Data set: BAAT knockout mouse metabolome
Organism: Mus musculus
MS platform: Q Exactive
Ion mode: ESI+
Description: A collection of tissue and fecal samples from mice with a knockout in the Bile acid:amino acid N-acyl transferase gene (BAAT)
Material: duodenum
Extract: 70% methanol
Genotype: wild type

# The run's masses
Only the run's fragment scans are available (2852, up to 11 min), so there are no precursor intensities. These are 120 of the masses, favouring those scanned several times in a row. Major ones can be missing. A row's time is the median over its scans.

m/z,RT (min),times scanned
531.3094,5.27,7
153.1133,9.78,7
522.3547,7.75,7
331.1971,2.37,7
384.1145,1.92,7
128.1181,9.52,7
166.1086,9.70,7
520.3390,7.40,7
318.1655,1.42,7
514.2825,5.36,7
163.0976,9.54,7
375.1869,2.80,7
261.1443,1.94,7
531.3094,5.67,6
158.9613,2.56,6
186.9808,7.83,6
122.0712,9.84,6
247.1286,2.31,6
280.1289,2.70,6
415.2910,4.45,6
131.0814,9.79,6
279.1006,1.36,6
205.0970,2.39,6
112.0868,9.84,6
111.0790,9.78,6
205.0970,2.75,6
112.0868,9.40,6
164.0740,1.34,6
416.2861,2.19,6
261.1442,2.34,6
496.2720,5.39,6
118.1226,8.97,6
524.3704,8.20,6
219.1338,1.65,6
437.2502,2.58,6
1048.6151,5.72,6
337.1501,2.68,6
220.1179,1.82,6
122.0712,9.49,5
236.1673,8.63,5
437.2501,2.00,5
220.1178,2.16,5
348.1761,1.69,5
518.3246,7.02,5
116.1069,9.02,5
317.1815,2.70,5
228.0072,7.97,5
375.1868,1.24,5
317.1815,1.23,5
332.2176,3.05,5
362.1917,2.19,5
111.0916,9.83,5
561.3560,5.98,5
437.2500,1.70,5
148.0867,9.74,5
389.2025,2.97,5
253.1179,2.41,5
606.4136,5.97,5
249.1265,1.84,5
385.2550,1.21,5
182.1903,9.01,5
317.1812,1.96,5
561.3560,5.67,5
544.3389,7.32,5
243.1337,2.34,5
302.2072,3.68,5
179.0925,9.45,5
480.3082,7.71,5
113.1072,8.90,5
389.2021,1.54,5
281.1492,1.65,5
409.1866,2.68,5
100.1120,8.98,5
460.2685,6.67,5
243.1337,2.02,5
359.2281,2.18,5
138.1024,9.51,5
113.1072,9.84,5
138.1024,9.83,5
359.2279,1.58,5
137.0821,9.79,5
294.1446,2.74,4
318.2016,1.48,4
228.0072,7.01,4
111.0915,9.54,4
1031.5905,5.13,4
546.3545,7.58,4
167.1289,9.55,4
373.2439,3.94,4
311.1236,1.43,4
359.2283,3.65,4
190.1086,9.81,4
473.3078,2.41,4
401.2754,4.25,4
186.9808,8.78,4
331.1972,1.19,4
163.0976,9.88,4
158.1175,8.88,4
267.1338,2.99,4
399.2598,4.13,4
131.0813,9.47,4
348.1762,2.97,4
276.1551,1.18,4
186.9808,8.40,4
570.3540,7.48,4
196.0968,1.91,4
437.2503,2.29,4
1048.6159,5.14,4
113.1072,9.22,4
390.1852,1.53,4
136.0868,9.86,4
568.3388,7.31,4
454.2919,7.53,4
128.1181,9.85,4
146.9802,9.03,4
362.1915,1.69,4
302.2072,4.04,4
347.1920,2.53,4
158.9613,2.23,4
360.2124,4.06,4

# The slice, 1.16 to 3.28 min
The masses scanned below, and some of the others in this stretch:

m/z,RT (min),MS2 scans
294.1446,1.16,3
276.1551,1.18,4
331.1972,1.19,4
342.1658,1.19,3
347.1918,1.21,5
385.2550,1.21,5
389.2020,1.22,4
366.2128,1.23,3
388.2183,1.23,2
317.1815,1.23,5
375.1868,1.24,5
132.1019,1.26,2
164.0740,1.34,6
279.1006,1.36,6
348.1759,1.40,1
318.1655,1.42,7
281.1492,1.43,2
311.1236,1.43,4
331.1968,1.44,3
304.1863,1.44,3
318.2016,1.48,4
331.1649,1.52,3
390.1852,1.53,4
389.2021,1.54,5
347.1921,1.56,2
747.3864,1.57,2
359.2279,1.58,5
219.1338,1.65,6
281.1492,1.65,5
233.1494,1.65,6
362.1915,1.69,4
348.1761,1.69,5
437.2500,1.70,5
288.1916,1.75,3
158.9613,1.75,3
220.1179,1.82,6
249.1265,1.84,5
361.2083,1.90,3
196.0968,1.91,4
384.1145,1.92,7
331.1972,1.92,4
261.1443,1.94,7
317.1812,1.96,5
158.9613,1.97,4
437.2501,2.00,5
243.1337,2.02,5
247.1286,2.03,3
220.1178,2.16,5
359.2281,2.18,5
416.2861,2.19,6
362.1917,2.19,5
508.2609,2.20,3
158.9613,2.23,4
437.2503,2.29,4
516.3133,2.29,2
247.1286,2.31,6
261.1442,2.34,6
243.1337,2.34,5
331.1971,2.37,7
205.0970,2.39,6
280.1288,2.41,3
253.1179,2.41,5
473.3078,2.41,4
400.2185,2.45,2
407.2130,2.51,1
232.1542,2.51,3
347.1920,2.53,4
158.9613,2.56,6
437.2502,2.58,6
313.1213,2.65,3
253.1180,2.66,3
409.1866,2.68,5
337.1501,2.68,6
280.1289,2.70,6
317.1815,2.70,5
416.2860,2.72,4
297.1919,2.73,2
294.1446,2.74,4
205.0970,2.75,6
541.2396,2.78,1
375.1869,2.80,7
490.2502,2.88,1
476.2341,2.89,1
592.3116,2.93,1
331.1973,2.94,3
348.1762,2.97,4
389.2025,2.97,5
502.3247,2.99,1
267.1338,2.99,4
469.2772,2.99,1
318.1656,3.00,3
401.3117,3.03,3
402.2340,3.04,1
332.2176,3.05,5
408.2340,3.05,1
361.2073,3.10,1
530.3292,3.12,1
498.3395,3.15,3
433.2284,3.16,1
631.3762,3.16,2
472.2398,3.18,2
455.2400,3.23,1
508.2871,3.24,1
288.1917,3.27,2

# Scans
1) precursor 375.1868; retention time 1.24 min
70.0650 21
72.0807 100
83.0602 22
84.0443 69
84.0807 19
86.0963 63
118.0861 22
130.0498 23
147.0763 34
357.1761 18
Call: [M+H]+ of C15H26N4O7; a weak lead is Leu-Asp-Gln, CC(C)CC(N)C(=O)NC(CC(=O)O)C(=O)NC(CCC(N)=O)C(=O)O or something close to it. Confidence 0.52. Likely class: Polypeptides.
Assigned peaks: 70.0650 = C4H8N+; 72.0807 = C4H10N+; 83.0602 = C4H7N2+; 84.0443 = C4H6NO+; 84.0807 = C5H10N+; 86.0963 = C5H12N+; 118.0861 = C5H12NO2+; 130.0498 = C5H8NO3+; 147.0763 = C5H11N2O3+; 357.1761 = C15H25N4O6+ loss of H2O
Candidates for C15H26N4O7 [M+H]+, with the chance of each: Leu-Asp-Gln, CC(C)CC(N)C(=O)NC(CC(=O)O)C(=O)NC(CCC(N)=O)C(=O)O (0.16); something else (0.84)

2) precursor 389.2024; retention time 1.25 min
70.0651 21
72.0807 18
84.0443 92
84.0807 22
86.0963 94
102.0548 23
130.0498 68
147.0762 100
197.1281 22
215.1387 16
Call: [M+H]+ of C16H28N4O7; a weak lead is Leu-Glu-Gln, CC(C)CC(N)C(=O)NC(CCC(=O)O)C(=O)NC(CCC(N)=O)C(=O)O or something close to it. Confidence 0.51.
Assigned peaks: 70.0651 = C4H8N+; 72.0807 = C4H10N+; 84.0443 = C4H6NO+; 84.0807 = C5H10N+; 86.0963 = C5H12N+; 102.0548 = C4H8NO2+; 130.0498 = C5H8NO3+; 147.0762 = C5H11N2O3+; 197.1281 = C10H17N2O2+ loss of C6H12N2O5; 215.1387 = C10H19N2O3+ loss of C6H10N2O4
Candidates for C16H28N4O7 [M+H]+, with the chance of each: Leu-Glu-Gln, CC(C)CC(N)C(=O)NC(CCC(=O)O)C(=O)NC(CCC(N)=O)C(=O)O (0.07); Glu-Ile-Gln, CCC(C)C(NC(=O)C(N)CCC(=O)O)C(=O)NC(CCC(N)=O)C(=O)O (0.03); something else (0.90)

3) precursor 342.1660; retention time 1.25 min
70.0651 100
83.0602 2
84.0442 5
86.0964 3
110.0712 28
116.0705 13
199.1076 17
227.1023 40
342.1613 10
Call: [M+H]+ of C15H23N3O6; probably Pro-Glu-Pro, O=C(O)CCC(NC(=O)C1CCCN1)C(=O)N1CCCC1C(=O)O or a near isomer. Confidence 0.72. Likely class: Polypeptides.
Assigned peaks: 70.0651 = C4H8N+; 84.0442 = C4H6NO+; 110.0712 = C5H8N3+; 116.0705 = C5H10NO2+; 199.1076 = C9H15N2O3+ loss of C6H9NO3; 227.1023 = C10H15N2O4+ loss of C5H9NO2

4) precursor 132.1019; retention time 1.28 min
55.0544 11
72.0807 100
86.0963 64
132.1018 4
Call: C6H14NO2+; most likely C6H13NO2 as [M+H]+. No structure assigned. Confidence 0.89. Likely class: Carboxylic acids and derivatives.
Assigned peaks: 55.0544 = C4H7+ loss of C2H7NO2; 72.0807 = C4H10N+ loss of C2H4O2; 86.0963 = C5H12N+ loss of CH2O2; 132.1018 = C6H14NO2+ precursor
Candidates for C6H13NO2 [M+H]+, with the chance of each: 3-Aminocaproic acid, CCCC(N)CC(=O)O (0.07); Norleucine, CCCCC(N)C(=O)O (0.05); something else (0.88)

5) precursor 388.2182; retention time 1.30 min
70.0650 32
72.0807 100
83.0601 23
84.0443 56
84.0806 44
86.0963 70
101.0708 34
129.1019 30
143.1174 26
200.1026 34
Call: Tentative composition C16H30N5O6+. Confidence 0.83.
Assigned peaks: 70.0650 = C4H8N+; 72.0807 = C4H10N+; 83.0601 = C4H7N2+; 84.0443 = C4H6NO+; 84.0806 = C5H10N+; 86.0963 = C5H12N+; 101.0708 = C4H9N2O+; 129.1019 = C6H13N2O+; 143.1174 = C7H15N2O+; 200.1026 = C8H14N3O3+ loss of C8H16N2O3
Candidates for C16H29N5O6 [M+H]+, with the chance of each: Gln-Ile-Gln, CCC(C)C(NC(=O)C(N)CCC(N)=O)C(=O)NC(CCC(N)=O)C(=O)O (0.15); Leu-Gln-Gln, CC(C)CC(N)C(=O)NC(CCC(N)=O)C(=O)NC(CCC(N)=O)C(=O)O (0.13); Ile-Gln-Gln, CCC(C)C(N)C(=O)NC(CCC(N)=O)C(=O)NC(CCC(N)=O)C(=O)O (0.09); CC(NC(=O)C(NC(=O)C(C)NC(=O)C(N)CCC(N)=O)C(C)C)C(=O)O (in silico) (0.03); something else (0.60)

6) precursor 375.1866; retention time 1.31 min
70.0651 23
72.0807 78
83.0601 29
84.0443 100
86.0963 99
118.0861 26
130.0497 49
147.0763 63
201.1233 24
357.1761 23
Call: [M+H]+ of C15H26N4O7; a weak lead is Leu-Asp-Gln, CC(C)CC(N)C(=O)NC(CC(=O)O)C(=O)NC(CCC(N)=O)C(=O)O or something close to it. Confidence 0.52. Likely class: Polypeptides.
Assigned peaks: 70.0651 = C4H8N+; 72.0807 = C4H10N+; 83.0601 = C4H7N2+; 84.0443 = C4H6NO+; 86.0963 = C5H12N+; 118.0861 = C5H12NO2+; 130.0497 = C5H8NO3+; 147.0763 = C5H11N2O3+; 201.1233 = C9H17N2O3+ loss of C6H10N2O4; 357.1761 = C15H25N4O6+ loss of H2O
Candidates for C15H26N4O7 [M+H]+, with the chance of each: Leu-Asp-Gln, CC(C)CC(N)C(=O)NC(CC(=O)O)C(=O)NC(CCC(N)=O)C(=O)O (0.16); something else (0.84)

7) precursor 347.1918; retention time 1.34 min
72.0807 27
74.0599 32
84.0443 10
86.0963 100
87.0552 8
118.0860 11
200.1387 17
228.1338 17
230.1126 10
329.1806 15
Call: [M+H]+ of C14H26N4O6; a weak lead is Ile-Asn-Thr, CCC(C)C(N)C(=O)NC(CC(N)=O)C(=O)NC(C(=O)O)C(C)O or something close to it. Confidence 0.52. Likely class: Polypeptides.
Assigned peaks: 72.0807 = C4H10N+; 74.0599 = C3H8NO+; 84.0443 = C4H6NO+; 86.0963 = C5H12N+; 87.0552 = C3H7N2O+; 118.0860 = C5H12NO2+; 200.1387 = C9H18N3O2+ loss of C5H9NO4; 228.1338 = C10H18N3O3+ loss of C4H9NO3; 230.1126 = C9H16N3O4+ loss of C5H11NO2; 329.1806 = C14H25N4O5+ loss of H2O
Candidates for C14H26N4O6 [M+H]+, with the chance of each: Ile-Asn-Thr, CCC(C)C(N)C(=O)NC(CC(N)=O)C(=O)NC(C(=O)O)C(C)O (0.42); Leu-Asn-Thr, CC(C)CC(N)C(=O)NC(CC(N)=O)C(=O)NC(C(=O)O)C(C)O (0.07); something else (0.51)

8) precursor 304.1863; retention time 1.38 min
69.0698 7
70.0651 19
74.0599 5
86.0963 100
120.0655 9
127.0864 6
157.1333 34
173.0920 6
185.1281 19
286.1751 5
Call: C13H26N3O5+; most likely C13H25N3O5 as [M+H]+. No structure assigned. Confidence 0.97. Likely class: Polypeptides.
Assigned peaks: 69.0698 = C5H9+; 70.0651 = C4H8N+; 74.0599 = C3H8NO+; 86.0963 = C5H12N+; 120.0655 = C4H10NO3+ loss of C9H16N2O2; 127.0864 = C6H11N2O+ loss of C7H15NO4; 157.1333 = C8H17N2O+ loss of C5H9NO4; 173.0920 = C7H13N2O3+ loss of C6H13NO2; 185.1281 = C9H17N2O2+ loss of C4H9NO3; 286.1751 = C13H24N3O4+ loss of H2O
Candidates for C13H25N3O5 [M+H]+, with the chance of each: Ile-Ala-Thr, CCC(C)C(N)C(=O)NC(C)C(=O)NC(C(=O)O)C(C)O (0.23); Ile-Thr-Ala, CCC(C)C(N)C(=O)NC(C(=O)NC(C)C(=O)O)C(C)O (0.04); something else (0.73)

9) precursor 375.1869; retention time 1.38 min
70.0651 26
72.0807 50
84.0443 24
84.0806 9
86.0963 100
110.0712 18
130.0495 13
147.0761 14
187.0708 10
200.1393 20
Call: [M+H]+ of C15H26N4O7; a weak lead is Leu-Asn-Glu, CC(C)CC(N)C(=O)NC(CC(N)=O)C(=O)NC(CCC(=O)O)C(=O)O or something close to it. Confidence 0.51. Likely class: Polypeptides.
Assigned peaks: 70.0651 = C4H8N+; 72.0807 = C4H10N+; 84.0443 = C4H6NO+; 84.0806 = C5H10N+; 86.0963 = C5H12N+; 110.0712 = C5H8N3+; 130.0495 = C5H8NO3+; 147.0761 = C5H11N2O3+; 187.0708 = C7H11N2O4+ loss of C8H16N2O3; 200.1393 = C9H18N3O2+ loss of C6H9NO5

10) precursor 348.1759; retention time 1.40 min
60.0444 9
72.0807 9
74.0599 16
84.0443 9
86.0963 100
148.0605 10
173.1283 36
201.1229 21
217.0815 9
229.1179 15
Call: [M+H]+ of C14H25N3O7; a weak lead is Ile-Asp-Thr, CCC(C)C(N)C(=O)NC(CC(=O)O)C(=O)NC(C(=O)O)C(C)O or something close to it. Confidence 0.52. Likely class: Polypeptides.
Assigned peaks: 60.0444 = C2H6NO+; 72.0807 = C4H10N+; 74.0599 = C3H8NO+; 84.0443 = C4H6NO+; 86.0963 = C5H12N+; 148.0605 = C5H10NO4+; 173.1283 = C8H17N2O2+ loss of C6H9NO5; 201.1229 = C9H17N2O3+ loss of C5H9NO4; 217.0815 = C8H13N2O5+ loss of C6H13NO2; 229.1179 = C10H17N2O4+ loss of C4H9NO3
Candidates for C14H25N3O7 [M+H]+, with the chance of each: Ile-Asp-Thr, CCC(C)C(N)C(=O)NC(CC(=O)O)C(=O)NC(C(=O)O)C(C)O (0.35); Leu-Asp-Thr, CC(C)CC(N)C(=O)NC(CC(=O)O)C(=O)NC(C(=O)O)C(C)O (0.05); something else (0.60)

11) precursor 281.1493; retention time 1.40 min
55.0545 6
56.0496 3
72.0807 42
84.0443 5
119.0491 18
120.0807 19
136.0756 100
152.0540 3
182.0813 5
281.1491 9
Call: [M+H]+ of C14H20N2O4; a weak lead is Val-Tyr, CC(C)C(N)C(=O)NC(Cc1ccc(O)cc1)C(=O)O or something close to it. Confidence 0.68. Likely class: Carboxylic acids and derivatives.
Assigned peaks: 55.0545 = C4H7+; 72.0807 = C4H10N+; 84.0443 = C4H6NO+ loss of C10H15NO3; 119.0491 = C8H7O+ loss of C6H14N2O3; 120.0807 = C8H10N+ loss of C6H11NO4; 136.0756 = C8H10NO+ loss of C6H11NO3; 182.0813 = C9H12NO3+ loss of C5H9NO; 281.1491 = C14H21N2O4+ precursor
Candidates for C14H20N2O4 [M+H]+, with the chance of each: Val-Tyr, CC(C)C(N)C(=O)NC(Cc1ccc(O)cc1)C(=O)O (0.22); Tyrosyl-Valine, CC(C)C(NC(=O)C(N)Cc1ccc(O)cc1)C(=O)O (0.05); something else (0.73)

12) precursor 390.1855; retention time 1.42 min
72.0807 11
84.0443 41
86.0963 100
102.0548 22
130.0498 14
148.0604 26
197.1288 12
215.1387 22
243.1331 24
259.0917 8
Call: [M+H]+ of C16H27N3O8; a weak lead is Leu-Glu-Glu, CC(C)CC(N)C(=O)NC(CCC(=O)O)C(=O)NC(CCC(=O)O)C(=O)O or something close to it. Confidence 0.52. Likely class: Polypeptides.
Assigned peaks: 72.0807 = C4H10N+; 84.0443 = C4H6NO+; 86.0963 = C5H12N+; 102.0548 = C4H8NO2+; 130.0498 = C5H8NO3+; 148.0604 = C5H10NO4+; 197.1288 = C10H17N2O2+ loss of C6H11NO6; 215.1387 = C10H19N2O3+ loss of C6H9NO5; 243.1331 = C11H19N2O4+ loss of C5H9NO4; 259.0917 = C10H15N2O6+ loss of C6H13NO2
Candidates for C16H27N3O8 [M+H]+, with the chance of each: Leu-Glu-Glu, CC(C)CC(N)C(=O)NC(CCC(=O)O)C(=O)NC(CCC(=O)O)C(=O)O (0.40); Ile-Glu-Glu, CCC(C)C(N)C(=O)NC(CCC(=O)O)C(=O)NC(CCC(=O)O)C(=O)O (0.06); something else (0.54)

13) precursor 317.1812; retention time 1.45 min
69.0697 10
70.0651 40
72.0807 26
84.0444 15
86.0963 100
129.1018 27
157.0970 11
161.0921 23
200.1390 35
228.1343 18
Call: [M+H]+ of C13H24N4O5; a weak lead is Ile-Asn-Ala, CCC(C)C(N)C(=O)NC(CC(N)=O)C(=O)NC(C)C(=O)O or something close to it. Confidence 0.51.
Assigned peaks: 69.0697 = C5H9+; 70.0651 = C4H8N+; 72.0807 = C4H10N+; 84.0444 = C4H6NO+; 86.0963 = C5H12N+; 129.1018 = C6H13N2O+ loss of C7H12N2O4; 157.0970 = C7H13N2O2+ loss of C6H12N2O3; 161.0921 = C6H13N2O3+ loss of C7H12N2O2; 200.1390 = C9H18N3O2+ loss of C4H7NO3; 228.1343 = C10H18N3O3+ loss of C3H7NO2
Candidates for C13H24N4O5 [M+H]+, with the chance of each: Ile-Asn-Ala, CCC(C)C(N)C(=O)NC(CC(N)=O)C(=O)NC(C)C(=O)O (0.39); Leu-Asn-Ala, CC(C)CC(N)C(=O)NC(CC(N)=O)C(=O)NC(C)C(=O)O (0.04); something else (0.57)

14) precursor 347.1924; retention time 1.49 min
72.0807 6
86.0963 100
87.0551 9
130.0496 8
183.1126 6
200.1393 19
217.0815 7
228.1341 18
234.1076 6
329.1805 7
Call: [M+H]+ of C14H26N4O6; a weak lead is Ile-Asn-Thr, CCC(C)C(N)C(=O)NC(CC(N)=O)C(=O)NC(C(=O)O)C(C)O or something close to it. Confidence 0.52. Likely class: Polypeptides.
Assigned peaks: 72.0807 = C4H10N+; 86.0963 = C5H12N+; 87.0551 = C3H7N2O+; 130.0496 = C5H8NO3+; 183.1126 = C9H15N2O2+ loss of C5H12N2O4; 200.1393 = C9H18N3O2+ loss of C5H9NO4; 217.0815 = C8H13N2O5+ loss of C6H14N2O; 228.1341 = C10H18N3O3+ loss of C4H9NO3; 234.1076 = C8H16N3O5+ loss of C6H11NO; 329.1805 = C14H25N4O5+ loss of H2O
Candidates for C14H26N4O6 [M+H]+, with the chance of each: Ile-Asn-Thr, CCC(C)C(N)C(=O)NC(CC(N)=O)C(=O)NC(C(=O)O)C(C)O (0.42); Leu-Asn-Thr, CC(C)CC(N)C(=O)NC(CC(N)=O)C(=O)NC(C(=O)O)C(C)O (0.07); something else (0.51)

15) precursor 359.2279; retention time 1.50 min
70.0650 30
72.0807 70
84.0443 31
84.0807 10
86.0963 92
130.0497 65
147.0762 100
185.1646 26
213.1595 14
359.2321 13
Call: [M+H]+ of C16H30N4O5; a weak lead is Leu-Val-Gln, CC(C)CC(N)C(=O)NC(C(=O)NC(CCC(N)=O)C(=O)O)C(C)C or something close to it. Confidence 0.51. Likely class: Polypeptides.
Assigned peaks: 70.0650 = C4H8N+; 72.0807 = C4H10N+; 84.0443 = C4H6NO+; 84.0807 = C5H10N+; 86.0963 = C5H12N+; 130.0497 = C5H8NO3+; 147.0762 = C5H11N2O3+; 185.1646 = C10H21N2O+ loss of C6H10N2O4; 213.1595 = C11H21N2O2+ loss of C5H10N2O3; 359.2321 = C16H31N4O5+ precursor

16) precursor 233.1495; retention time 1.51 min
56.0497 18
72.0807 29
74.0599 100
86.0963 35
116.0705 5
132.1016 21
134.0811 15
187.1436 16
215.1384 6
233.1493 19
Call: C10H21N2O4+; most likely C10H20N2O4 as [M+H]+. No structure assigned. Confidence 0.97. Likely class: Carboxylic acids and derivatives.
Assigned peaks: 56.0497 = C3H6N+ loss of C7H15NO4; 72.0807 = C4H10N+ loss of C6H11NO4; 74.0599 = C3H8NO+ loss of C7H13NO3; 86.0963 = C5H12N+ loss of C5H9NO4; 116.0705 = C5H10NO2+ loss of C5H11NO2; 132.1016 = C6H14NO2+ loss of C4H7NO2; 134.0811 = C5H12NO3+ loss of C5H9NO; 187.1436 = C9H19N2O2+ loss of CH2O2; 215.1384 = C10H19N2O3+ loss of H2O; 233.1493 = C10H21N2O4+ precursor

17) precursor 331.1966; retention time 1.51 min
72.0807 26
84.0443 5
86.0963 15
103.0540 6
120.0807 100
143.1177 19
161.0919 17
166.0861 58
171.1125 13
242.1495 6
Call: Tentative composition C14H27N4O5+. Confidence 0.54.
Assigned peaks: 72.0807 = C4H10N+; 84.0443 = C4H6NO+; 86.0963 = C5H12N+; 103.0540 = C8H7+; 120.0807 = C8H10N+; 143.1177 = C7H15N2O+ loss of C7H12N2O4; 161.0919 = C6H13N2O3+ loss of C8H14N2O2; 166.0861 = C9H12NO2+ loss of C5H15N3O3; 171.1125 = C8H15N2O2+ loss of C6H12N2O3; 242.1495 = C11H20N3O3+ loss of C3H7NO2

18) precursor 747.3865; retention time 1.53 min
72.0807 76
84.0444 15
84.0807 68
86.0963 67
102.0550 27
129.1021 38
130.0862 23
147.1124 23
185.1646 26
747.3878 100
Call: [M+H]+ of C31H54N8O13; a weak lead is CC(C)CC(NC(=O)C(N)C(C)C)C(=O)NC(CO)C(=O)NCC(=O)NC(CCC(=O)O)C(=O)NC(CC(=O)O)C(=O)NC(CCCCN)C(=O)O or something close to it. Confidence 0.52.
Assigned peaks: 72.0807 = C4H10N+; 84.0444 = C4H6NO+; 84.0807 = C5H10N+; 86.0963 = C5H12N+; 102.0550 = C4H8NO2+; 129.1021 = C6H13N2O+; 130.0862 = C6H12NO2+; 147.1124 = C6H15N2O2+; 185.1646 = C10H21N2O+; 747.3878 = C31H55N8O13+ precursor
Candidates for C31H54N8O13 [M+H]+, with the chance of each: CC(C)CC(NC(=O)C(N)C(C)C)C(=O)NC(CO)C(=O)NCC(=O)NC(CCC(=O)O)C(=O)NC(CC(=O)O)C(=O)NC(CCCCN)C(=O)O (0.33); something else (0.67)

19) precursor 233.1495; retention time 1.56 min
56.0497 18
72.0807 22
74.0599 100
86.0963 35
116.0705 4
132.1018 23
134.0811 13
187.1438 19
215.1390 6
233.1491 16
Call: C10H21N2O4+; most likely C10H20N2O4 as [M+H]+. No structure assigned. Confidence 0.98. Likely class: Carboxylic acids and derivatives.
Assigned peaks: 56.0497 = C3H6N+ loss of C7H15NO4; 72.0807 = C4H10N+ loss of C6H11NO4; 74.0599 = C3H8NO+ loss of C7H13NO3; 86.0963 = C5H12N+ loss of C5H9NO4; 116.0705 = C5H10NO2+ loss of C5H11NO2; 132.1018 = C6H14NO2+ loss of C4H7NO2; 134.0811 = C5H12NO3+ loss of C5H9NO; 187.1438 = C9H19N2O2+ loss of CH2O2; 215.1390 = C10H19N2O3+ loss of H2O; 233.1491 = C10H21N2O4+ precursor

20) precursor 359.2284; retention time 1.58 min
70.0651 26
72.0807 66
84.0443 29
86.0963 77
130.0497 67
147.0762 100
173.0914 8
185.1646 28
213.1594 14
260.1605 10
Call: C16H31N4O5+; most likely C16H30N4O5 as [M+H]+. No structure assigned. Confidence 1.00. Likely class: Polypeptides.
Assigned peaks: 70.0651 = C4H8N+; 72.0807 = C4H10N+; 84.0443 = C4H6NO+; 86.0963 = C5H12N+; 130.0497 = C5H8NO3+; 147.0762 = C5H11N2O3+; 173.0914 = C7H13N2O3+ loss of C9H18N2O2; 185.1646 = C10H21N2O+ loss of C6H10N2O4; 213.1594 = C11H21N2O2+ loss of C5H10N2O3; 260.1605 = C11H22N3O4+ loss of C5H9NO
Candidates for C16H30N4O5 [M+H]+, with the chance of each: Val-Leu-Gln, CC(C)CC(NC(=O)C(N)C(C)C)C(=O)NC(CCC(N)=O)C(=O)O (0.21); Val-Ile-Gln, CCC(C)C(NC(=O)C(N)C(C)C)C(=O)NC(CCC(N)=O)C(=O)O (0.12); something else (0.67)

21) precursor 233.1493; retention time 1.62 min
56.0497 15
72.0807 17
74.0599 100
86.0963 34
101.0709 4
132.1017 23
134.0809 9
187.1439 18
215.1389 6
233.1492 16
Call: C10H21N2O4+; most likely C10H20N2O4 as [M+H]+. No structure assigned. Confidence 0.98. Likely class: Carboxylic acids and derivatives.
Assigned peaks: 56.0497 = C3H6N+ loss of C7H15NO4; 72.0807 = C4H10N+ loss of C6H11NO4; 74.0599 = C3H8NO+ loss of C7H13NO3; 86.0963 = C5H12N+ loss of C5H9NO4; 101.0709 = C4H9N2O+ loss of C6H12O3; 132.1017 = C6H14NO2+ loss of C4H7NO2; 134.0809 = C5H12NO3+ loss of C5H9NO; 187.1439 = C9H19N2O2+ loss of CH2O2; 215.1389 = C10H19N2O3+ loss of H2O; 233.1492 = C10H21N2O4+ precursor

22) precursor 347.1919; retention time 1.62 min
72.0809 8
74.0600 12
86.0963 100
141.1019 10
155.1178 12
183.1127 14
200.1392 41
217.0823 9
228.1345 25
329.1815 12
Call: [M+H]+ of C14H26N4O6; a weak lead is Ile-Asn-Thr, CCC(C)C(N)C(=O)NC(CC(N)=O)C(=O)NC(C(=O)O)C(C)O or something close to it. Confidence 0.52. Likely class: Polypeptides.
Assigned peaks: 72.0809 = C4H10N+; 74.0600 = C3H8NO+; 86.0963 = C5H12N+; 141.1019 = C7H13N2O+; 155.1178 = C8H15N2O+ loss of C6H12N2O5; 183.1127 = C9H15N2O2+ loss of C5H12N2O4; 200.1392 = C9H18N3O2+ loss of C5H9NO4; 217.0823 = C8H13N2O5+ loss of C6H14N2O; 228.1345 = C10H18N3O3+ loss of C4H9NO3; 329.1815 = C14H25N4O5+ loss of H2O
Candidates for C14H26N4O6 [M+H]+, with the chance of each: Ile-Asn-Thr, CCC(C)C(N)C(=O)NC(CC(N)=O)C(=O)NC(C(=O)O)C(C)O (0.42); Leu-Asn-Thr, CC(C)CC(N)C(=O)NC(CC(N)=O)C(=O)NC(C(=O)O)C(C)O (0.07); something else (0.51)

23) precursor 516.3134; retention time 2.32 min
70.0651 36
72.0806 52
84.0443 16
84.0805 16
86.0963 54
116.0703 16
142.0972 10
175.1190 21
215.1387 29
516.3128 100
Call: C22H42N7O7+; most likely C22H41N7O7 as [M+H]+. No structure assigned. Confidence 0.99. Likely class: Polypeptides.
Assigned peaks: 70.0651 = C4H8N+; 72.0806 = C4H10N+; 84.0443 = C4H6NO+; 84.0805 = C5H10N+; 86.0963 = C5H12N+; 116.0703 = C5H10NO2+; 142.0972 = C6H12N3O+; 175.1190 = C6H15N4O2+; 215.1387 = C10H19N2O3+; 516.3128 = C22H42N7O7+ precursor
Candidates for C22H41N7O7 [M+H]+, with the chance of each: CCC(C)C(NC(=O)C(N)CCC(=O)O)C(=O)NC(C(=O)NC(CCCNC(=N)N)C(=O)O)C(C)C (in silico) (0.09); CC(C)CC(NC(=O)C(N)CCC(=O)O)C(=O)NC(C(=O)NC(CCCNC(=N)N)C(=O)O)C(C)C (in silico) (0.03); something else (0.88)

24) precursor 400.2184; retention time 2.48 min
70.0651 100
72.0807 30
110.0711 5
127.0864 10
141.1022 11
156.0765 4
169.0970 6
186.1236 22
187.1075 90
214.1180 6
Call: C17H30N5O6+; most likely C17H29N5O6 as [M+H]+. No structure assigned. Confidence 1.00.
Assigned peaks: 70.0651 = C4H8N+; 72.0807 = C4H10N+; 110.0711 = C5H8N3+; 127.0864 = C6H11N2O+; 141.1022 = C7H13N2O+; 156.0765 = C6H10N3O2+; 169.0970 = C8H13N2O2+; 186.1236 = C8H16N3O2+; 187.1075 = C8H15N2O3+; 214.1180 = C9H16N3O3+ loss of C8H14N2O3
Candidates for C17H29N5O6 [M+H]+, with the chance of each: CC(NC(=O)C1CCCN1C(=O)C(NC(=O)C(N)CC(N)=O)C(C)C)C(=O)O (in silico) (0.18); something else (0.82)

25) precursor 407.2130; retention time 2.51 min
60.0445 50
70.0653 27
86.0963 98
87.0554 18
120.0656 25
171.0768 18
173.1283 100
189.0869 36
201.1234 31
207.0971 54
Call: C16H31N4O8+; most likely C16H30N4O8 as [M+H]+. No structure assigned. Confidence 0.96. Likely class: Polypeptides.
Assigned peaks: 60.0445 = C2H6NO+; 70.0653 = C4H8N+; 86.0963 = C5H12N+; 87.0554 = C3H7N2O+; 120.0656 = C4H10NO3+; 171.0768 = C7H11N2O3+; 173.1283 = C8H17N2O2+; 189.0869 = C7H13N2O4+; 201.1234 = C9H17N2O3+; 207.0971 = C7H15N2O5+
Candidates for C16H30N4O8 [M+H]+, with the chance of each: CC(C)CC(NC(=O)C(N)CO)C(=O)NC(CO)C(=O)NC(C(=O)O)C(C)O (in silico) (0.12); something else (0.88)

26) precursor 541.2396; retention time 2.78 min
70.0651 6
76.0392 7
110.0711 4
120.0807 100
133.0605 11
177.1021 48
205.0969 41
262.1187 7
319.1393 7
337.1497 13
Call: C26H33N6O7+; most likely C26H32N6O7 as [M+H]+. No structure assigned. Confidence 0.97. Likely class: Polypeptides.
Assigned peaks: 70.0651 = C4H8N+; 76.0392 = C2H6NO2+; 120.0807 = C8H10N+; 133.0605 = C4H9N2O3+; 177.1021 = C10H13N2O+; 205.0969 = C11H13N2O2+; 262.1187 = C13H16N3O3+; 319.1393 = C15H19N4O4+; 337.1497 = C15H21N4O5+
Candidates for C26H32N6O7 [M+H]+, with the chance of each: NCC(=O)NC(Cc1ccccc1)C(=O)NCC(=O)NC(Cc1ccccc1)C(=O)NCC(=O)NCC(=O)O (in silico) (0.16); NC(Cc1ccccc1)C(=O)NCC(=O)NCC(=O)NC(Cc1ccccc1)C(=O)NCC(=O)NCC(=O)O (in silico) (0.03); NCC(=O)NC(Cc1ccccc1)C(=O)NCC(=O)NCC(=O)NC(Cc1ccccc1)C(=O)NCC(=O)O (in silico) (0.03); something else (0.78)

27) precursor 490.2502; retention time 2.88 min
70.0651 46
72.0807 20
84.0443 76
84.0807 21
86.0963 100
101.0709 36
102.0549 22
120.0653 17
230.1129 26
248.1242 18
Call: C20H36N5O9+; most likely C20H35N5O9 as [M+H]+. No structure assigned. Confidence 0.92.
Assigned peaks: 70.0651 = C4H8N+; 72.0807 = C4H10N+; 84.0443 = C4H6NO+; 84.0807 = C5H10N+; 86.0963 = C5H12N+; 101.0709 = C4H9N2O+; 102.0549 = C4H8NO2+; 120.0653 = C4H10NO3+; 230.1129 = C9H16N3O4+; 248.1242 = C9H18N3O5+

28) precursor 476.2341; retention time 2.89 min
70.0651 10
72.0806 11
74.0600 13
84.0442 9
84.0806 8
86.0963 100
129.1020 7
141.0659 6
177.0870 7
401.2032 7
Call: C19H34N5O9+; most likely C19H33N5O9 as [M+H]+. No structure assigned. Confidence 0.71.
Assigned peaks: 70.0651 = C4H8N+; 72.0806 = C4H10N+; 74.0600 = C3H8NO+; 84.0442 = C4H6NO+; 84.0806 = C5H10N+; 86.0963 = C5H12N+; 129.1020 = C6H13N2O+; 141.0659 = C6H9N2O2+; 177.0870 = C6H13N2O4+; 401.2032 = C17H29N4O7+ loss of C2H5NO2

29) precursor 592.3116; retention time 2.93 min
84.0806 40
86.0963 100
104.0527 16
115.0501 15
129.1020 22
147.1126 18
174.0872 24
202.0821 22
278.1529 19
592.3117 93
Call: C24H46N7O8S+; most likely C24H45N7O8S as [M+H]+. No structure assigned. Confidence 0.98. Likely class: Polypeptides.
Assigned peaks: 84.0806 = C5H10N+; 86.0963 = C5H12N+; 104.0527 = C4H10NS+; 115.0501 = C4H7N2O2+; 129.1020 = C6H13N2O+; 147.1126 = C6H15N2O2+; 174.0872 = C6H12N3O3+; 202.0821 = C7H12N3O4+; 592.3117 = C24H46N7O8S+ precursor
Candidates for C24H45N7O8S [M+H]+, with the chance of each: CCC(C)C(NC(=O)C(CO)NC(=O)C(N)CC(N)=O)C(=O)NC(CCSC)C(=O)NC(CCCCN)C(=O)O (0.44); something else (0.56)

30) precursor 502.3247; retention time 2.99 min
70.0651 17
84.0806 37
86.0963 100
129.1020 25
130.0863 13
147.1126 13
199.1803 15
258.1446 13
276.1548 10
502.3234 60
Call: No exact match. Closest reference: isoleucylisoleucyllysine, CCC(C)C(N)C(=O)NC(C(=O)NC(CCCCN)C(=O)O)C(C)CC ([M+H]+ 373.2809), shifted by +129.0426 (+C5H7NO3). So [M+H]+ of C23H43N5O7. Likely change: a glutamyl residue added. The scaffold is a hypothesis.
Assigned peaks: 70.0651 = C4H8N+; 84.0806 = C5H10N+; 86.0963 = C5H12N+; 129.1020 = C6H13N2O+; 130.0863 = C6H12NO2+; 147.1126 = C6H15N2O2+; 199.1803 = C11H23N2O+; 258.1446 = C11H20N3O4+; 276.1548 = C11H22N3O5+; 502.3234 = C23H44N5O7+ precursor

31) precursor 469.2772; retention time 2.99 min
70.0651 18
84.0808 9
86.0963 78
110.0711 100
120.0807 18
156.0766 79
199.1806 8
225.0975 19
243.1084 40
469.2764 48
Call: C21H37N6O6+; most likely C21H36N6O6 as [M+H]+. No structure assigned. Confidence 0.98. Likely class: Polypeptides.
Assigned peaks: 70.0651 = C4H8N+; 84.0808 = C5H10N+; 86.0963 = C5H12N+; 110.0711 = C5H8N3+; 120.0807 = C8H10N+; 156.0766 = C6H10N3O2+; 199.1806 = C11H23N2O+; 225.0975 = C9H13N4O3+; 243.1084 = C9H15N4O4+; 469.2764 = C21H37N6O6+ precursor

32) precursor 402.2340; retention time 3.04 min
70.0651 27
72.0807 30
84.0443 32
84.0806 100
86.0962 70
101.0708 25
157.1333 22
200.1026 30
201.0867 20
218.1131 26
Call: C17H32N5O6+; most likely C17H31N5O6 as [M+H]+. No structure assigned. Confidence 0.95. Likely class: Polypeptides.
Assigned peaks: 70.0651 = C4H8N+; 72.0807 = C4H10N+; 84.0443 = C4H6NO+; 84.0806 = C5H10N+; 86.0962 = C5H12N+; 101.0708 = C4H9N2O+; 157.1333 = C8H17N2O+; 200.1026 = C8H14N3O3+; 201.0867 = C8H13N2O4+; 218.1131 = C8H16N3O4+ loss of C9H16N2O2

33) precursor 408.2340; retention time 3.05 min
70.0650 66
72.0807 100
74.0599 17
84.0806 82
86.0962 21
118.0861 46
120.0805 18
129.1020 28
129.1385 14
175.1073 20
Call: Fragments with one fitting formula: 129.1385 C7H17N2+, 129.1020 C6H13N2O+, 120.0805 C8H10N+, 118.0861 C5H12NO2+, 86.0962 C5H12N+, 84.0806 C5H10N+, 74.0599 C3H8NO+, 72.0807 C4H10N+, 70.0650 C4H8N+. Tentative formulas, best first: C17H34N3O8+, score 0.10. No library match.

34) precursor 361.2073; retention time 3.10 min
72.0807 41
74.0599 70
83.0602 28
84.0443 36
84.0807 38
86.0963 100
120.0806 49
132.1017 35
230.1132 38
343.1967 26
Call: C15H29N4O6+; most likely C15H28N4O6 as [M+H]+. No structure assigned. Confidence 0.92.
Assigned peaks: 72.0807 = C4H10N+; 74.0599 = C3H8NO+; 83.0602 = C4H7N2+; 84.0443 = C4H6NO+; 84.0807 = C5H10N+; 86.0963 = C5H12N+; 120.0806 = C8H10N+; 132.1017 = C6H14NO2+; 230.1132 = C9H16N3O4+ loss of C6H13NO2; 343.1967 = C15H27N4O5+ loss of H2O

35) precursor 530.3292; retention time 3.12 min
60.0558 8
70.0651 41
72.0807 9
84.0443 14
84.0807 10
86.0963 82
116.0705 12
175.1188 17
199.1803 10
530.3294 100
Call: C23H44N7O7+; most likely C23H43N7O7 as [M+H]+. No structure assigned. Confidence 0.98. Likely class: Polypeptides.
Assigned peaks: 70.0651 = C4H8N+; 72.0807 = C4H10N+; 84.0443 = C4H6NO+; 84.0807 = C5H10N+; 86.0963 = C5H12N+; 116.0705 = C5H10NO2+; 175.1188 = C6H15N4O2+; 199.1803 = C11H23N2O+; 530.3294 = C23H44N7O7+ precursor

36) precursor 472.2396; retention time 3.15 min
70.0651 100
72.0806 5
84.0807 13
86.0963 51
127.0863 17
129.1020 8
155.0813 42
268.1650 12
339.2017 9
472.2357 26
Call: C20H34N5O8+; most likely C20H33N5O8 as [M+H]+. No structure assigned. Confidence 0.99. Likely class: Polypeptides.
Assigned peaks: 70.0651 = C4H8N+; 72.0806 = C4H10N+; 84.0807 = C5H10N+; 86.0963 = C5H12N+; 127.0863 = C6H11N2O+; 129.1020 = C6H13N2O+; 155.0813 = C7H11N2O2+; 268.1650 = C13H22N3O3+; 472.2357 = C20H34N5O8+ precursor

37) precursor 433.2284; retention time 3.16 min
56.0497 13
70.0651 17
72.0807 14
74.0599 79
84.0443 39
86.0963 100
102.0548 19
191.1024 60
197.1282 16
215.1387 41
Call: C18H33N4O8+; most likely C18H32N4O8 as [M+H]+. No structure assigned. Confidence 0.99.
Assigned peaks: 56.0497 = C3H6N+; 70.0651 = C4H8N+; 72.0807 = C4H10N+; 74.0599 = C3H8NO+; 84.0443 = C4H6NO+; 86.0963 = C5H12N+; 102.0548 = C4H8NO2+; 191.1024 = C7H15N2O4+; 197.1282 = C10H17N2O2+; 215.1387 = C10H19N2O3+

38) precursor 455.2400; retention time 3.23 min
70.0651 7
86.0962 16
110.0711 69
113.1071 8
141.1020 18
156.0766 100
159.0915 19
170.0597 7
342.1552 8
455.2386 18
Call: C23H31N6O4+; most likely C23H30N6O4 as [M+H]+. No structure assigned. Confidence 1.00. Likely class: Polypeptides.
Assigned peaks: 70.0651 = C4H8N+; 86.0962 = C5H12N+; 110.0711 = C5H8N3+; 113.1071 = C6H13N2+; 141.1020 = C7H13N2O+; 156.0766 = C6H10N3O2+; 159.0915 = C10H11N2+; 170.0597 = C11H8NO+; 342.1552 = C17H20N5O3+ loss of C6H11NO; 455.2386 = C23H31N6O4+ precursor
Candidates for C23H30N6O4 [M+H]+, with the chance of each: CCC(C)C(N)C(=O)NC(Cc1c[nH]c2ccccc12)C(=O)NC(Cc1cnc[nH]1)C(=O)O (0.49); CC(C)CC(N)C(=O)NC(Cc1c[nH]c2ccccc12)C(=O)NC(Cc1cnc[nH]1)C(=O)O (0.10); something else (0.41)

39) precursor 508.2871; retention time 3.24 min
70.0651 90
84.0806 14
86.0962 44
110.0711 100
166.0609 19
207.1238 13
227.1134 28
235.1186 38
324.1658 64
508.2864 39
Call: C23H38N7O6+; most likely C23H37N7O6 as [M+H]+. No structure assigned. Confidence 0.91. Likely class: Polypeptides.
Assigned peaks: 70.0651 = C4H8N+; 84.0806 = C5H10N+; 86.0962 = C5H12N+; 110.0711 = C5H8N3+; 166.0609 = C7H8N3O2+; 207.1238 = C10H15N4O+; 227.1134 = C9H15N4O3+; 235.1186 = C11H15N4O2+; 324.1658 = C14H22N5O4+ loss of C9H16N2O2; 508.2864 = C23H38N7O6+ precursor
Candidates for C23H37N7O6 [M+H]+, with the chance of each: CC(C)CC(NC(=O)C(C)N)C(=O)N1CCCC1C(=O)NC(Cc1c[nH]cn1)C(=O)NC(C)C(=O)O (0.28); CCC(C)C(NC(=O)C(C)N)C(=O)N1CCCC1C(=O)NC(Cc1cnc[nH]1)C(=O)NC(C)C(=O)O (in silico) (0.08); something else (0.64)

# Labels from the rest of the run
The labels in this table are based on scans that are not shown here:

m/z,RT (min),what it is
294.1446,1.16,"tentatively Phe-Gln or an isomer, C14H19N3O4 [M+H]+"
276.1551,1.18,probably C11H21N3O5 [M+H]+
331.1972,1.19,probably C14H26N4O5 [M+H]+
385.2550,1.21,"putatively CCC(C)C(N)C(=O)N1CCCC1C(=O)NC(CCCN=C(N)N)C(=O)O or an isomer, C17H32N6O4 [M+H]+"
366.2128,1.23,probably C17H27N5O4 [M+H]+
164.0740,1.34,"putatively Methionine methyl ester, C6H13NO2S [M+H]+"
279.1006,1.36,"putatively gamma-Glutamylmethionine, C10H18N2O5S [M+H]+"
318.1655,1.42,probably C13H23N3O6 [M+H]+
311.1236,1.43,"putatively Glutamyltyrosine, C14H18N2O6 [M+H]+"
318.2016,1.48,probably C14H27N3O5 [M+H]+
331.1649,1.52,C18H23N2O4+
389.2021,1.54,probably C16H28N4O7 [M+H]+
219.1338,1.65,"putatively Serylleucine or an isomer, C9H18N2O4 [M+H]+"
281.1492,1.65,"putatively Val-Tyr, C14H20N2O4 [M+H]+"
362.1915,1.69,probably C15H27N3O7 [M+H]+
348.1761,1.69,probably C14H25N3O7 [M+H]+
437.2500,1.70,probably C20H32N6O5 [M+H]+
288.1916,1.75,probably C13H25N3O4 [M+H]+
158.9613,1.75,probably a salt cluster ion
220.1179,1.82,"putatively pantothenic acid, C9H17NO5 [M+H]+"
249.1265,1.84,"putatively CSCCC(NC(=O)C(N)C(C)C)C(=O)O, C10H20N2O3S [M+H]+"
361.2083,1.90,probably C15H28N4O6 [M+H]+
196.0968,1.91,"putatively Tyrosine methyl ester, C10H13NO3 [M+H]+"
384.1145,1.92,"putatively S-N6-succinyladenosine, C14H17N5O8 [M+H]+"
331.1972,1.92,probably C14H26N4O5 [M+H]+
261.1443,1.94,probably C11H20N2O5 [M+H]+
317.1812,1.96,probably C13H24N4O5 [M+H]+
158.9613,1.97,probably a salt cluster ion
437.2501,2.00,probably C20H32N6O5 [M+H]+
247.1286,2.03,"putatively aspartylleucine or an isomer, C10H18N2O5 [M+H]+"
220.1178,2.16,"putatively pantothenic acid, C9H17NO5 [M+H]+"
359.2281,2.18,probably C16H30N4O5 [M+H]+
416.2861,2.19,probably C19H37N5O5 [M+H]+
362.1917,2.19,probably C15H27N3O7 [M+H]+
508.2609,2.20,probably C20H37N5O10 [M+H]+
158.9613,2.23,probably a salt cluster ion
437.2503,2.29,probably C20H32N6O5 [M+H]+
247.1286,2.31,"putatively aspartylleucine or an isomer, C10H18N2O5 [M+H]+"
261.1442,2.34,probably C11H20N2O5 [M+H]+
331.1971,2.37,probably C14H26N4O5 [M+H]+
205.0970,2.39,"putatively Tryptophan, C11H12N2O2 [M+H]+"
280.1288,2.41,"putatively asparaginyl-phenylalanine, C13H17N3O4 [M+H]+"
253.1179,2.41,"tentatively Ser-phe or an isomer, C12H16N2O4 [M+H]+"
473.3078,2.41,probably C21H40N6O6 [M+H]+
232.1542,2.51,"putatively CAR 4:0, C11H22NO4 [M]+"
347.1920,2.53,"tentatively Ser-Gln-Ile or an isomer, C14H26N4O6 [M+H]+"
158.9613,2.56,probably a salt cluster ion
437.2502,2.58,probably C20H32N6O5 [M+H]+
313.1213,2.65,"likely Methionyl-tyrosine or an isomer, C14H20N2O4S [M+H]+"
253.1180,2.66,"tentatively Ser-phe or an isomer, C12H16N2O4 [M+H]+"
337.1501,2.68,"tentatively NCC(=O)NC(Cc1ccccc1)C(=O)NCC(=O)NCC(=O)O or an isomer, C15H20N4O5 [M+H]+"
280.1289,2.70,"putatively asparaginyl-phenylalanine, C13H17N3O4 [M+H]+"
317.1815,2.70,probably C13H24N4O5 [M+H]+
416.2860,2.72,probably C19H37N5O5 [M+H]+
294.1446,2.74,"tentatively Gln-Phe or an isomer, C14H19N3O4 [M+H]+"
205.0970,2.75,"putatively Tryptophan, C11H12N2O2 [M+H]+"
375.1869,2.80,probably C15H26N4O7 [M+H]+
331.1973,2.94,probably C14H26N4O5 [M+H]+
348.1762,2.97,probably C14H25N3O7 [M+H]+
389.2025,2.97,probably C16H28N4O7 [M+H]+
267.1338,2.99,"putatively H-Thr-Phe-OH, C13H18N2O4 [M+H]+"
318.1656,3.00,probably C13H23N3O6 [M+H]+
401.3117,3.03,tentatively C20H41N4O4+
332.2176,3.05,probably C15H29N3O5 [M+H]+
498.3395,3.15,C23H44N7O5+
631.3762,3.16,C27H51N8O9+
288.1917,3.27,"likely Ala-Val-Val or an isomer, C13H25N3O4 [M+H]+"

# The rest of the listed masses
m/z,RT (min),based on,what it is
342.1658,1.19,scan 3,"likely Pro-Glu-Pro or an isomer, C15H23N3O6 [M+H]+"
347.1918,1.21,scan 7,"tentatively Ile-Asn-Thr or an isomer, C14H26N4O6 [M+H]+"
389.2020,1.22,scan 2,"tentatively Leu-Glu-Gln or an isomer, C16H28N4O7 [M+H]+"
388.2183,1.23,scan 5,tentatively C16H30N5O6+
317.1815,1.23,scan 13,"tentatively Ile-Asn-Ala or an isomer, C13H24N4O5 [M+H]+"
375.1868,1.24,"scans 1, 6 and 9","tentatively Leu-Asp-Gln or an isomer, C15H26N4O7 [M+H]+"
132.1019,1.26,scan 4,probably C6H13NO2 [M+H]+
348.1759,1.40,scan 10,"tentatively Ile-Asp-Thr or an isomer, C14H25N3O7 [M+H]+"
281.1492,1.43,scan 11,"tentatively Val-Tyr or an isomer, C14H20N2O4 [M+H]+"
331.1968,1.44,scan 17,tentatively C14H27N4O5+
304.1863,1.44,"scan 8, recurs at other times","probably C13H25N3O5 [M+H]+ (perhaps background, or a peak's tail)"
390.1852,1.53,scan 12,"tentatively Leu-Glu-Glu or an isomer, C16H27N3O8 [M+H]+"
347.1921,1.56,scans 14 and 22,"tentatively Ile-Asn-Thr or an isomer, C14H26N4O6 [M+H]+"
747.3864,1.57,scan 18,"tentatively CC(C)CC(NC(=O)C(N)C(C)C)C(=O)NC(CO)C(=O)NCC(=O)NC(CCC(=O)O)C(=O)NC(CC(=O)O)C(=O)NC(CCCCN)C(=O)O or an isomer, C31H54N8O13 [M+H]+"
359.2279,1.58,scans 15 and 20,"tentatively Leu-Val-Gln or an isomer, C16H30N4O5 [M+H]+"
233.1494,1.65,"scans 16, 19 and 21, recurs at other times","probably C10H20N2O4 [M+H]+ (perhaps background, or a peak's tail)"
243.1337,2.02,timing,probably [M+H-H2O]+ of the molecule that gives 261.1443 (C11H20N2O5)
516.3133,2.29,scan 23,probably C22H41N7O7 [M+H]+
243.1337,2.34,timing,probably [M+H-H2O]+ of the molecule that gives 261.1442 (C11H20N2O5)
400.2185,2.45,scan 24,probably C17H29N5O6 [M+H]+
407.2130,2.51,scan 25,probably C16H30N4O8 [M+H]+
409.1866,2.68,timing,probably [2M+H]+ of the molecule that gives 205.0970 (putatively Tryptophan)
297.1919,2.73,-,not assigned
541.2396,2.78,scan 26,probably C26H32N6O7 [M+H]+
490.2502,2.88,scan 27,probably C20H35N5O9 [M+H]+
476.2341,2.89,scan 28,probably C19H33N5O9 [M+H]+
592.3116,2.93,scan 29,probably C24H45N7O8S [M+H]+
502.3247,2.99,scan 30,probably C23H43N5O7 [M+H]+
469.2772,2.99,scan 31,probably C21H36N6O6 [M+H]+
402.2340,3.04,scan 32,probably C17H31N5O6 [M+H]+
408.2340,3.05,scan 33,not assigned
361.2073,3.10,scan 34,probably C15H28N4O6 [M+H]+
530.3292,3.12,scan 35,probably C23H43N7O7 [M+H]+
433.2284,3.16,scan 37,probably C18H32N4O8 [M+H]+
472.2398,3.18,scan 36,probably C20H33N5O8 [M+H]+
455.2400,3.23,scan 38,probably C23H30N6O4 [M+H]+
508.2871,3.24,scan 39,probably C23H37N7O6 [M+H]+

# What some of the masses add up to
- At 1.94 min, 2 masses probably come from one molecule, C11H20N2O5: 261.1443 [M+H]+ and 243.1337 [M+H-H2O]+.
- At 2.34 min, 2 masses probably come from one molecule, C11H20N2O5: 261.1442 [M+H]+ and 243.1337 [M+H-H2O]+.
- At 2.75 min, 2 masses probably come from one molecule, putatively Tryptophan (C11H12N2O2): 205.0970 [M+H]+ and 409.1866 [2M+H]+.